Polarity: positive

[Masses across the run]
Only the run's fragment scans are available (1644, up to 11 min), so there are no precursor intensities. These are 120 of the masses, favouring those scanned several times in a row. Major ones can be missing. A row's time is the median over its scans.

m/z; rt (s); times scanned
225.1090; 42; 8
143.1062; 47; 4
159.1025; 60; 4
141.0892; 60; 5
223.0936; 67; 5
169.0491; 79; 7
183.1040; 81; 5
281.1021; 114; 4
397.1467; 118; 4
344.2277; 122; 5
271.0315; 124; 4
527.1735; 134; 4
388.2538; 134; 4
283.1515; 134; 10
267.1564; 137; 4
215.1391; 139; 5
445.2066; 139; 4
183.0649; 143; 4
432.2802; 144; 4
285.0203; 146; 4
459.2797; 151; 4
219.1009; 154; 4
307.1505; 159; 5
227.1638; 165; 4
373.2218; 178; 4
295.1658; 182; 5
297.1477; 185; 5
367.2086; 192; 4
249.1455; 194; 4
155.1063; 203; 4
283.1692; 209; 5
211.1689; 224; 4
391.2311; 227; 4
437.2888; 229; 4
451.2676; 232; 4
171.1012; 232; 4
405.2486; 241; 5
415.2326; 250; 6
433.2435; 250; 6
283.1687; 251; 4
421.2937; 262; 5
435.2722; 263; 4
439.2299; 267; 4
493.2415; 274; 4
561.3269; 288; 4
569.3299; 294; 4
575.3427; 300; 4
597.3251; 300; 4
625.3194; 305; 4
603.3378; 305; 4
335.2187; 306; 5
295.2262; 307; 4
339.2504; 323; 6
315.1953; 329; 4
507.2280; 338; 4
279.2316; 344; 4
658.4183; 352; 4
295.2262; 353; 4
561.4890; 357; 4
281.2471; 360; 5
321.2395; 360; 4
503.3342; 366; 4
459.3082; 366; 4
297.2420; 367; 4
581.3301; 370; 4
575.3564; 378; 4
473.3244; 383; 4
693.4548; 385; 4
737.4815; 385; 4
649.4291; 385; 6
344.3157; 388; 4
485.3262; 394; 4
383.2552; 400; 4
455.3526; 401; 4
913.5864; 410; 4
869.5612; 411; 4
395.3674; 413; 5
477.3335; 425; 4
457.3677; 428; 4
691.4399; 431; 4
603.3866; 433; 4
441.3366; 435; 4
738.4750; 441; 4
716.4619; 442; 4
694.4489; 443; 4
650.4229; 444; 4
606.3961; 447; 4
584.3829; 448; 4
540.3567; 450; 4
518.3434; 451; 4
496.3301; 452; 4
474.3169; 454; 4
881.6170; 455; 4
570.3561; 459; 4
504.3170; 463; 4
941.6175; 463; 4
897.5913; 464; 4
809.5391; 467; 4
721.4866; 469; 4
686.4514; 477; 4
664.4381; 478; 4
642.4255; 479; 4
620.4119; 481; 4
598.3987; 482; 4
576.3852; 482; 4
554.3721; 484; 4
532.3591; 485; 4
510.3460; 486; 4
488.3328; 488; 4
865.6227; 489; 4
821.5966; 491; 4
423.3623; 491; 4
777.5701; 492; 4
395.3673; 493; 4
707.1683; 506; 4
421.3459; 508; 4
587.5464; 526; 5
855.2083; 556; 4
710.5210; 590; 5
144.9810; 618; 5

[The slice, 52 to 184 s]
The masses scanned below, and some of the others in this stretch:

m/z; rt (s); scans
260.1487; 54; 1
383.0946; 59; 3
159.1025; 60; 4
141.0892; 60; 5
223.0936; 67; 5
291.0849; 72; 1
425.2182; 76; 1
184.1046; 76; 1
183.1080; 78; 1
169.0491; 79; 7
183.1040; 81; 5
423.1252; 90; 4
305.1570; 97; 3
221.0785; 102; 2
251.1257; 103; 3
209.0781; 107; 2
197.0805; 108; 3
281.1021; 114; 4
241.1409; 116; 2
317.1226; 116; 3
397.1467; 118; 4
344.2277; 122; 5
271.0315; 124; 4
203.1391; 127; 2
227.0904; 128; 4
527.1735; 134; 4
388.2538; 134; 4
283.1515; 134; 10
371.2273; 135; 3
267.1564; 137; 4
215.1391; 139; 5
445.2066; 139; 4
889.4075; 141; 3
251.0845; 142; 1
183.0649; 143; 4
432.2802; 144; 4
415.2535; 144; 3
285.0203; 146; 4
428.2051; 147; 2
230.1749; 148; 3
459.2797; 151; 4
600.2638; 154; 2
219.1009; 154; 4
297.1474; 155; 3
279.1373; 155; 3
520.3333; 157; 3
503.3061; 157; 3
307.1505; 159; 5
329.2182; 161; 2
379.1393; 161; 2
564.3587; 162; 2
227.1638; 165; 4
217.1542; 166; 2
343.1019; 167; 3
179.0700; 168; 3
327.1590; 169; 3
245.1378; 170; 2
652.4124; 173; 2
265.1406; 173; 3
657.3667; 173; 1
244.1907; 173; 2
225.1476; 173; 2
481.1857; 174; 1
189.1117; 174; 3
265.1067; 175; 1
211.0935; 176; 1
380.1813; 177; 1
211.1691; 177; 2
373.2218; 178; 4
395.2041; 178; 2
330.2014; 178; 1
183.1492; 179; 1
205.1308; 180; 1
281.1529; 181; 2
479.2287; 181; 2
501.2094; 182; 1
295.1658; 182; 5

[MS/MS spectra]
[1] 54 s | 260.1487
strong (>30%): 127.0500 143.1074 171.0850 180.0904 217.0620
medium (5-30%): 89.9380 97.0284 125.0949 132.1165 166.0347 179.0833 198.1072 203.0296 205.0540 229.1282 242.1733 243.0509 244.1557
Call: Best ion formula, uncertain: C12H22NO5+. The call may need more than this one scan. Some main peaks are unassigned, so the spectrum may be mixed.

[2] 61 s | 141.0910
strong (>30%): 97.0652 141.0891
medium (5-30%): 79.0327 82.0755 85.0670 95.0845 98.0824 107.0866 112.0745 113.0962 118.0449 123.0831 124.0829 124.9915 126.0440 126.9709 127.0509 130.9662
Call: Mass differences fit CO to 113.0962, CH2O2 to 95.0845. By mass alone: 113.0962 C7H13O+, 97.0652 C6H9O+. Formula: undetermined. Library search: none.

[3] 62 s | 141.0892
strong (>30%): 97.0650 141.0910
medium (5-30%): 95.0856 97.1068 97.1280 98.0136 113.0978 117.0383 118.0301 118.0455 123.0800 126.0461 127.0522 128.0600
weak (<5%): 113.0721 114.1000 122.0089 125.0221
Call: By mass alone: 123.0800 C8H11O+, 97.0650 C6H9O+, 95.0856 C7H11+. Formula: undetermined. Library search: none.

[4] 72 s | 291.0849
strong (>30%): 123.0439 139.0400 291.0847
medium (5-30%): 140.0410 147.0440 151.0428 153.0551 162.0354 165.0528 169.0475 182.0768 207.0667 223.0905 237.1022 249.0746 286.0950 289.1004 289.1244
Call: Composition C15H15O6+; not identified further. This scan alone may not settle the call.

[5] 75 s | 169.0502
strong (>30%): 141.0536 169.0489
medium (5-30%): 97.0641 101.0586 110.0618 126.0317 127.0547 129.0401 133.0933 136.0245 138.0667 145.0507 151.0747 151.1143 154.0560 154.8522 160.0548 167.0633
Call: Composition C8H9O4+; not identified further. This scan alone may not settle the call.

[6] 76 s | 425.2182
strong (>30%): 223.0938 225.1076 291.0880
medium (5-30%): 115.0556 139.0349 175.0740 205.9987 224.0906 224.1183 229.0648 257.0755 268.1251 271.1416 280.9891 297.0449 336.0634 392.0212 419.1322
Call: Best ion formula, uncertain: C23H29N4O4+. Confidence 0.59.
Assigned peaks:
223.0938 = C10H13N3O3+•
224.0906 = C11H14NO4+
224.1183 = C14H14N3+
229.0648 = C17H9O+
291.0880 = C18H13NO3+•

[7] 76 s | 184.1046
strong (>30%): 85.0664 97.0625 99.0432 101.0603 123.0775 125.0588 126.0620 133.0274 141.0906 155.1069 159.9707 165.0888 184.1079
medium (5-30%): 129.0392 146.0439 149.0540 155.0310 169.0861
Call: Best ion formula, uncertain: C10H15O3+. The selected precursor is its M+1 isotope peak.

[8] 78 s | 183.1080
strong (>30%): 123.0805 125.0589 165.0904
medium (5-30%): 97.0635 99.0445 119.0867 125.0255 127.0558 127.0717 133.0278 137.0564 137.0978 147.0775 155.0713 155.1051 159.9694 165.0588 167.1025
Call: Formula: undetermined. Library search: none.

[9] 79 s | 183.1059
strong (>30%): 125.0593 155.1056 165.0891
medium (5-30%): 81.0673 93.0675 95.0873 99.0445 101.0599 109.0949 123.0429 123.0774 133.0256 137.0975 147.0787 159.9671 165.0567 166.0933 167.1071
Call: Formula: undetermined. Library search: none.

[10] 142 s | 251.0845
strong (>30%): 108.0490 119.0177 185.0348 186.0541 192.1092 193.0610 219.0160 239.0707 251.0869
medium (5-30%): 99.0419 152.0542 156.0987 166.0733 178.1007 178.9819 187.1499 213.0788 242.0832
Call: Formula: undetermined. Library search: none.

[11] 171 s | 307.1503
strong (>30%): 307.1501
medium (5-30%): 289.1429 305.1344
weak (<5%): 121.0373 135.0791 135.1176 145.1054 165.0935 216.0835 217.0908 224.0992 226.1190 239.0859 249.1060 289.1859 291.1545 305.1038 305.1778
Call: Best ion formula, uncertain: C15H24NaO5+. This scan alone may not settle the call.

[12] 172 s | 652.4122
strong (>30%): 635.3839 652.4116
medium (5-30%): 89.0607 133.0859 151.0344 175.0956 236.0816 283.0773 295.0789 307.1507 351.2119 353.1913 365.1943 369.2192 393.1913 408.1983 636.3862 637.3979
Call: Composition C28H62NO15+; not identified further. This scan alone may not settle the call.

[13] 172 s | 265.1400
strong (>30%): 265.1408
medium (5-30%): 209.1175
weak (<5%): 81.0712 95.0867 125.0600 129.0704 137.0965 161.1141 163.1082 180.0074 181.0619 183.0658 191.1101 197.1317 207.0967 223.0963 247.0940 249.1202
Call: Best ion formula, uncertain: C13H22NaO4+. This scan alone may not settle the call.

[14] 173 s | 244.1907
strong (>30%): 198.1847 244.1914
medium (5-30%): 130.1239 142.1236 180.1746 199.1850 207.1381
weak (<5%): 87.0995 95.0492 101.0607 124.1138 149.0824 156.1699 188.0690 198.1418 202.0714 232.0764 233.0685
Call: Ion C13H26NO3+, likely [M+H]+ of C13H25NO3; structure open. This scan alone may not settle the call. Confidence 0.76.
Assigned peaks:
180.1746 = C12H22N+
198.1847 = C12H24NO+
244.1914 = C13H26NO3+ (precursor)

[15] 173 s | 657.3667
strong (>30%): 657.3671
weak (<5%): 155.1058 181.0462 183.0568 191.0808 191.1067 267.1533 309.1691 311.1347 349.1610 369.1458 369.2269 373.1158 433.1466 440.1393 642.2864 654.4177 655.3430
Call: Best ion formula, uncertain: C28H58NaO15+. This ion alone may not settle the call.

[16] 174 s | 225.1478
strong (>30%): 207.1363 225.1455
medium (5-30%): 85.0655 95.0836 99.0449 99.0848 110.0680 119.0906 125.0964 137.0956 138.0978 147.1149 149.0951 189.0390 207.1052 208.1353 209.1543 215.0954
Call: Mass differences fit H2O to 207.1363. By mass alone: 125.0964 C8H13O+. Formula: undetermined. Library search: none.

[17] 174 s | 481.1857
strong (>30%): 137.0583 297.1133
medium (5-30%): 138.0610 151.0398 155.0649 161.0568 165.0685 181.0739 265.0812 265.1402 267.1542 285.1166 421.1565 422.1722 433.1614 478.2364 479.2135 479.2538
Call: Best ion formula, uncertain: C27H29O8+. This scan alone may not settle the call.

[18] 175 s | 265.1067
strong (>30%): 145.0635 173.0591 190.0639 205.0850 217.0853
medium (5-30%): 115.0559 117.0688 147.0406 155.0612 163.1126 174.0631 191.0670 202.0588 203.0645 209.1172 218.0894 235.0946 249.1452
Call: Composition C14H17O5+; not identified further. This scan alone may not settle the call. Confidence 0.95.
Assigned peaks:
117.0688 = C9H9+
173.0591 = C11H9O2+
205.0850 = C12H13O3+
209.1172 = C12H17O3+
217.0853 = C13H13O3+

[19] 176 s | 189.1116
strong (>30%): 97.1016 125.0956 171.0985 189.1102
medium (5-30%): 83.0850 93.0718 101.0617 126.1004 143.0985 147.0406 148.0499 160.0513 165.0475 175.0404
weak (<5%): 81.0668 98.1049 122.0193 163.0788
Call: Mass differences fit CH2O2 + H2O to 125.0956. By mass alone: 97.1016 C7H13+, 83.0850 C6H11+. Formula: undetermined. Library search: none.

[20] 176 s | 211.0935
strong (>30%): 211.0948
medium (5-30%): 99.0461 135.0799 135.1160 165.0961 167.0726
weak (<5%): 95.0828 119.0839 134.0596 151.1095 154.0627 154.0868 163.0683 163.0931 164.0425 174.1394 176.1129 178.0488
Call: Best ion formula, uncertain: C9H16NaO4+. This scan alone may not settle the call.

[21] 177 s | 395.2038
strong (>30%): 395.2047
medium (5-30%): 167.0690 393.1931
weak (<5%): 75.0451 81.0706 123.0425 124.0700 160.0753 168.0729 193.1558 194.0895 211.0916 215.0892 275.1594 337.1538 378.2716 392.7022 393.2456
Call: Composition C19H32NaO7+; not identified further. This ion alone may not settle the call.

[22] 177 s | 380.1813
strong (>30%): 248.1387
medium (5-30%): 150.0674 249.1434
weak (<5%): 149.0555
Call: [M+H]+ of C18H25N3O6, probably CCCCCC(=O)Cc1cnc2ccn(C3OC(CO)C(O)C3O)c(=O)n12. Confidence 0.76.
Assigned peaks:
248.1387 = C13H18N3O2+ (piece *n1ccc2ncc(CC(=O)CCCCC)n2c1=O)
Candidates for C18H25N3O6 [M+H]+, with the chance of each:
CCCCCC(=O)Cc1cnc2ccn(C3OC(CO)C(O)C3O)c(=O)n12, p=0.76
something else, p=0.24

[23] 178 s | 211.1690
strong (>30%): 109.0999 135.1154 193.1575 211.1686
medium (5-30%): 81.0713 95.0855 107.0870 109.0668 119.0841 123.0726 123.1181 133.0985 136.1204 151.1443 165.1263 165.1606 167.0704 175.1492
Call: Composition C13H23O2+; not identified further. This scan alone may not settle the call.

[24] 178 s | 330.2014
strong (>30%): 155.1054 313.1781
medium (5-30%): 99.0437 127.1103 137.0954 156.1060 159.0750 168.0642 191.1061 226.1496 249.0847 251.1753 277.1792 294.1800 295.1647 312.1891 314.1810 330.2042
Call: Best ion formula, uncertain: C15H28N3O5+. Confidence 0.59.
Assigned peaks:
99.0437 = C5H7O2+
137.0954 = C9H13O+
168.0642 = C8H10NO3+
191.1061 = C12H15O2+
251.1753 = C14H23N2O2+
294.1800 = C15H24N3O3+
295.1647 = C15H23N2O4+
330.2042 = C15H28N3O5+ (precursor)
Candidates for C15H27N3O5 [M+H]+, with the chance of each:
5-(carbamoylamino)-2-(8-oxononanoylamino)pentanoic acid, CC(=O)CCCCCCC(=O)NC(CCCNC(N)=O)C(=O)O, p=0.38
something else, p=0.62

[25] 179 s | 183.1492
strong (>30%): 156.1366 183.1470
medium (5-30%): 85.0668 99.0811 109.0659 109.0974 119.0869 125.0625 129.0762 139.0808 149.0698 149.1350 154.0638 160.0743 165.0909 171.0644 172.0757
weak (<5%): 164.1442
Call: Composition C10H19N2O+; not identified further. This scan alone may not settle the call. Some main peaks are unassigned, so the spectrum may be mixed.

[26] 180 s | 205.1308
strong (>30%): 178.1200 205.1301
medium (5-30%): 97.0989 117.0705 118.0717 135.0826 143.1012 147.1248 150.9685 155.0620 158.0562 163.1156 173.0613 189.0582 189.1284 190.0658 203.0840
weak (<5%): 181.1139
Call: Composition C10H18N2NaO+; not identified further. This scan alone may not settle the call.

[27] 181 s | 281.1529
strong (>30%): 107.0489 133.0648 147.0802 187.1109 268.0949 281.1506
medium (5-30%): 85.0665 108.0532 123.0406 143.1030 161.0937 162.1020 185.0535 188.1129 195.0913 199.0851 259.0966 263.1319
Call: Composition C19H21O2+; not identified further. This scan alone may not settle the call.

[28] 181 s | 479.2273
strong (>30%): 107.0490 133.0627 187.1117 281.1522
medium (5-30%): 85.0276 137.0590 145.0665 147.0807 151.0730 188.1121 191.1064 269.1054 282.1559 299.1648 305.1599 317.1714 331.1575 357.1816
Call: Ion C25H35O9+, likely [M+H]+ of C25H34O9; structure open. Confidence 0.95.
Assigned peaks:
85.0276 = C4H5O2+
107.0490 = C7H7O+
137.0590 = C8H9O2+
147.0807 = C10H11O+
187.1117 = C13H15O+
191.1064 = C12H15O2+
281.1522 = C19H21O2+
299.1648 = C19H23O3+
305.1599 = C14H25O7+
Candidates for C25H34O9 [M+H]+, with the chance of each:
OCC1OC(OC(CCc2ccc(O)cc2)CC(O)CCc2ccc(O)cc2)C(O)C(O)C1O, p=0.13
something else, p=0.87

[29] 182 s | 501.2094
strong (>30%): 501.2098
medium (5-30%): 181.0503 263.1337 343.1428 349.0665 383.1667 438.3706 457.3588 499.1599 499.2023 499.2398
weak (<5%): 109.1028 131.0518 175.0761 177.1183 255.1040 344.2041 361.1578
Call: Appears at about the same time as scan 28, and together they fit one molecule, C25H34O9, as [M+H]+ there and [M+Na]+ here. So this ion is probably C25H34NaO9+.

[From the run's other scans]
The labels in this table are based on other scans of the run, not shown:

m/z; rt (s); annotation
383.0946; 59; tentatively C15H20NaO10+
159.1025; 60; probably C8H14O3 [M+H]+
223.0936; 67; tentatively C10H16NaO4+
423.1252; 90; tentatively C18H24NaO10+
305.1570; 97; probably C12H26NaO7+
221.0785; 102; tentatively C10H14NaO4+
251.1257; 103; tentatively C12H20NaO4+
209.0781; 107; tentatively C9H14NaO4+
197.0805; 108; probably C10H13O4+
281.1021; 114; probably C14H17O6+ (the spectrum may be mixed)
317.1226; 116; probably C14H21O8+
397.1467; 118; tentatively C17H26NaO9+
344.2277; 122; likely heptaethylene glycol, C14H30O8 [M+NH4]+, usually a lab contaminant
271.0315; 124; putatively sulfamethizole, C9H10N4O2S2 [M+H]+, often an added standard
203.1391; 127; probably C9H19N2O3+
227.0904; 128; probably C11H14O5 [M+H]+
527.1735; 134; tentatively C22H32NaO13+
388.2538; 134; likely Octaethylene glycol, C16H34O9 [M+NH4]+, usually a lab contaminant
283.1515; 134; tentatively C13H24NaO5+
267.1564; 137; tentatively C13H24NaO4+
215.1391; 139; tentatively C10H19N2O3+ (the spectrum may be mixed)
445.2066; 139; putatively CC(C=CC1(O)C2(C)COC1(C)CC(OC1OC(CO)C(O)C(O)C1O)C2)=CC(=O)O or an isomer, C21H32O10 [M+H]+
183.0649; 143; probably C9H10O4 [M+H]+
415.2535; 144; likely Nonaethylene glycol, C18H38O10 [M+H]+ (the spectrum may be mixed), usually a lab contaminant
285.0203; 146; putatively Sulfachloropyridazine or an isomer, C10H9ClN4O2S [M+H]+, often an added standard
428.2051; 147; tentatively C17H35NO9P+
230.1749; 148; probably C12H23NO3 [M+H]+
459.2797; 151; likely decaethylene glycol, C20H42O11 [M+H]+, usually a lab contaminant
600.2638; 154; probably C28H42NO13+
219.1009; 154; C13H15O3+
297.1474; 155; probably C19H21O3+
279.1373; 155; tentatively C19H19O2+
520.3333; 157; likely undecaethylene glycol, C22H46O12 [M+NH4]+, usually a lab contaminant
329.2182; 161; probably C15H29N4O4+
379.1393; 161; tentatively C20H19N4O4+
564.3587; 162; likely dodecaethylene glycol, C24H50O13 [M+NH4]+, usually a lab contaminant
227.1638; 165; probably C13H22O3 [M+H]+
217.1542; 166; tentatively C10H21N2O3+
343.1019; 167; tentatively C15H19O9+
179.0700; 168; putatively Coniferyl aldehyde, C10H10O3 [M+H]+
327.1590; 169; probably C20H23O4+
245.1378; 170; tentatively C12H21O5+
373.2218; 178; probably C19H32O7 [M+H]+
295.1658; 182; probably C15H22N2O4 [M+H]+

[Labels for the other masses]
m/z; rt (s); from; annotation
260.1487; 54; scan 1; tentatively C12H22NO5+ (the spectrum may be mixed)
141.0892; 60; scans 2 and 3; not assigned
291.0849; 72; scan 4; probably C15H15O6+
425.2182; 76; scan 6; tentatively C23H29N4O4+
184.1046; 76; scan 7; perhaps an isotope peak of C10H15O3+
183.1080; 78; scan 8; not assigned
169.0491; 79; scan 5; probably C8H9O4+
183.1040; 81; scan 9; not assigned
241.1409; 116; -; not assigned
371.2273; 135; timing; probably [M+H]+ of the molecule that gives 388.2538 (likely Octaethylene glycol), usually a lab contaminant
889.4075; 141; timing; probably [2M+H]+ of the molecule that gives 445.2066 (C21H32O10)
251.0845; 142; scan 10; not assigned
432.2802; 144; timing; probably [M+NH4]+ of the molecule that gives 415.2535 (likely Nonaethylene glycol), usually a lab contaminant
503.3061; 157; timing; probably [M+H]+ of the molecule that gives 520.3333 (likely undecaethylene glycol), usually a lab contaminant
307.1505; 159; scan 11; tentatively C15H24NaO5+
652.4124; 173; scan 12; probably C28H62NO15+
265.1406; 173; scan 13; tentatively C13H22NaO4+
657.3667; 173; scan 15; tentatively C28H58NaO15+
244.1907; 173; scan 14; probably C13H25NO3 [M+H]+
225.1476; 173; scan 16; not assigned
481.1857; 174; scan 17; tentatively C27H29O8+
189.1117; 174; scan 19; not assigned
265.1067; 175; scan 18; probably C14H17O5+
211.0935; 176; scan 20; tentatively C9H16NaO4+
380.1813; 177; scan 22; likely CCCCCC(=O)Cc1cnc2ccn(C3OC(CO)C(O)C3O)c(=O)n12, C18H25N3O6 [M+H]+
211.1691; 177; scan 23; probably C13H23O2+
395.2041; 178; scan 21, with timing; probably [M+Na]+ of the molecule that gives 373.2218 (C19H32O7)
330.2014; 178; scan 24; tentatively C15H28N3O5+
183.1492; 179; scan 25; probably C10H19N2O+ (the spectrum may be mixed)
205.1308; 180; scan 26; probably C10H18N2NaO+
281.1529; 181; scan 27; probably C19H21O2+
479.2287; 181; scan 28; probably C25H34O9 [M+H]+
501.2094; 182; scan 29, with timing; probably [M+Na]+ of the molecule that gives 479.2287 (C25H34O9)

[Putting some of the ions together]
- At 134 s, 2 masses probably come from one molecule, likely Octaethylene glycol (C16H34O9), usually a lab contaminant: 388.2538 [M+NH4]+ and 371.2273 [M+H]+.
- At 139 s, 2 masses probably come from one molecule, putatively CC(C=CC1(O)C2(C)COC1(C)CC(OC1OC(CO)C(O)C(O)C1O)C2)=CC(=O)O or an isomer (C21H32O10): 445.2066 [M+H]+ and 889.4075 [2M+H]+.
- At 144 s, 2 masses probably come from one molecule, likely Nonaethylene glycol (C18H38O10), usually a lab contaminant: 415.2535 [M+H]+ and 432.2802 [M+NH4]+.
- At 157 s, 2 masses probably come from one molecule, likely undecaethylene glycol (C22H46O12), usually a lab contaminant: 520.3333 [M+NH4]+ and 503.3061 [M+H]+.
- At 178 s, 2 masses probably come from one molecule, C19H32O7: 373.2218 [M+H]+ and 395.2041 [M+Na]+.
- At 181 s, 2 masses probably come from one molecule, C25H34O9: 479.2287 [M+H]+ and 501.2094 [M+Na]+.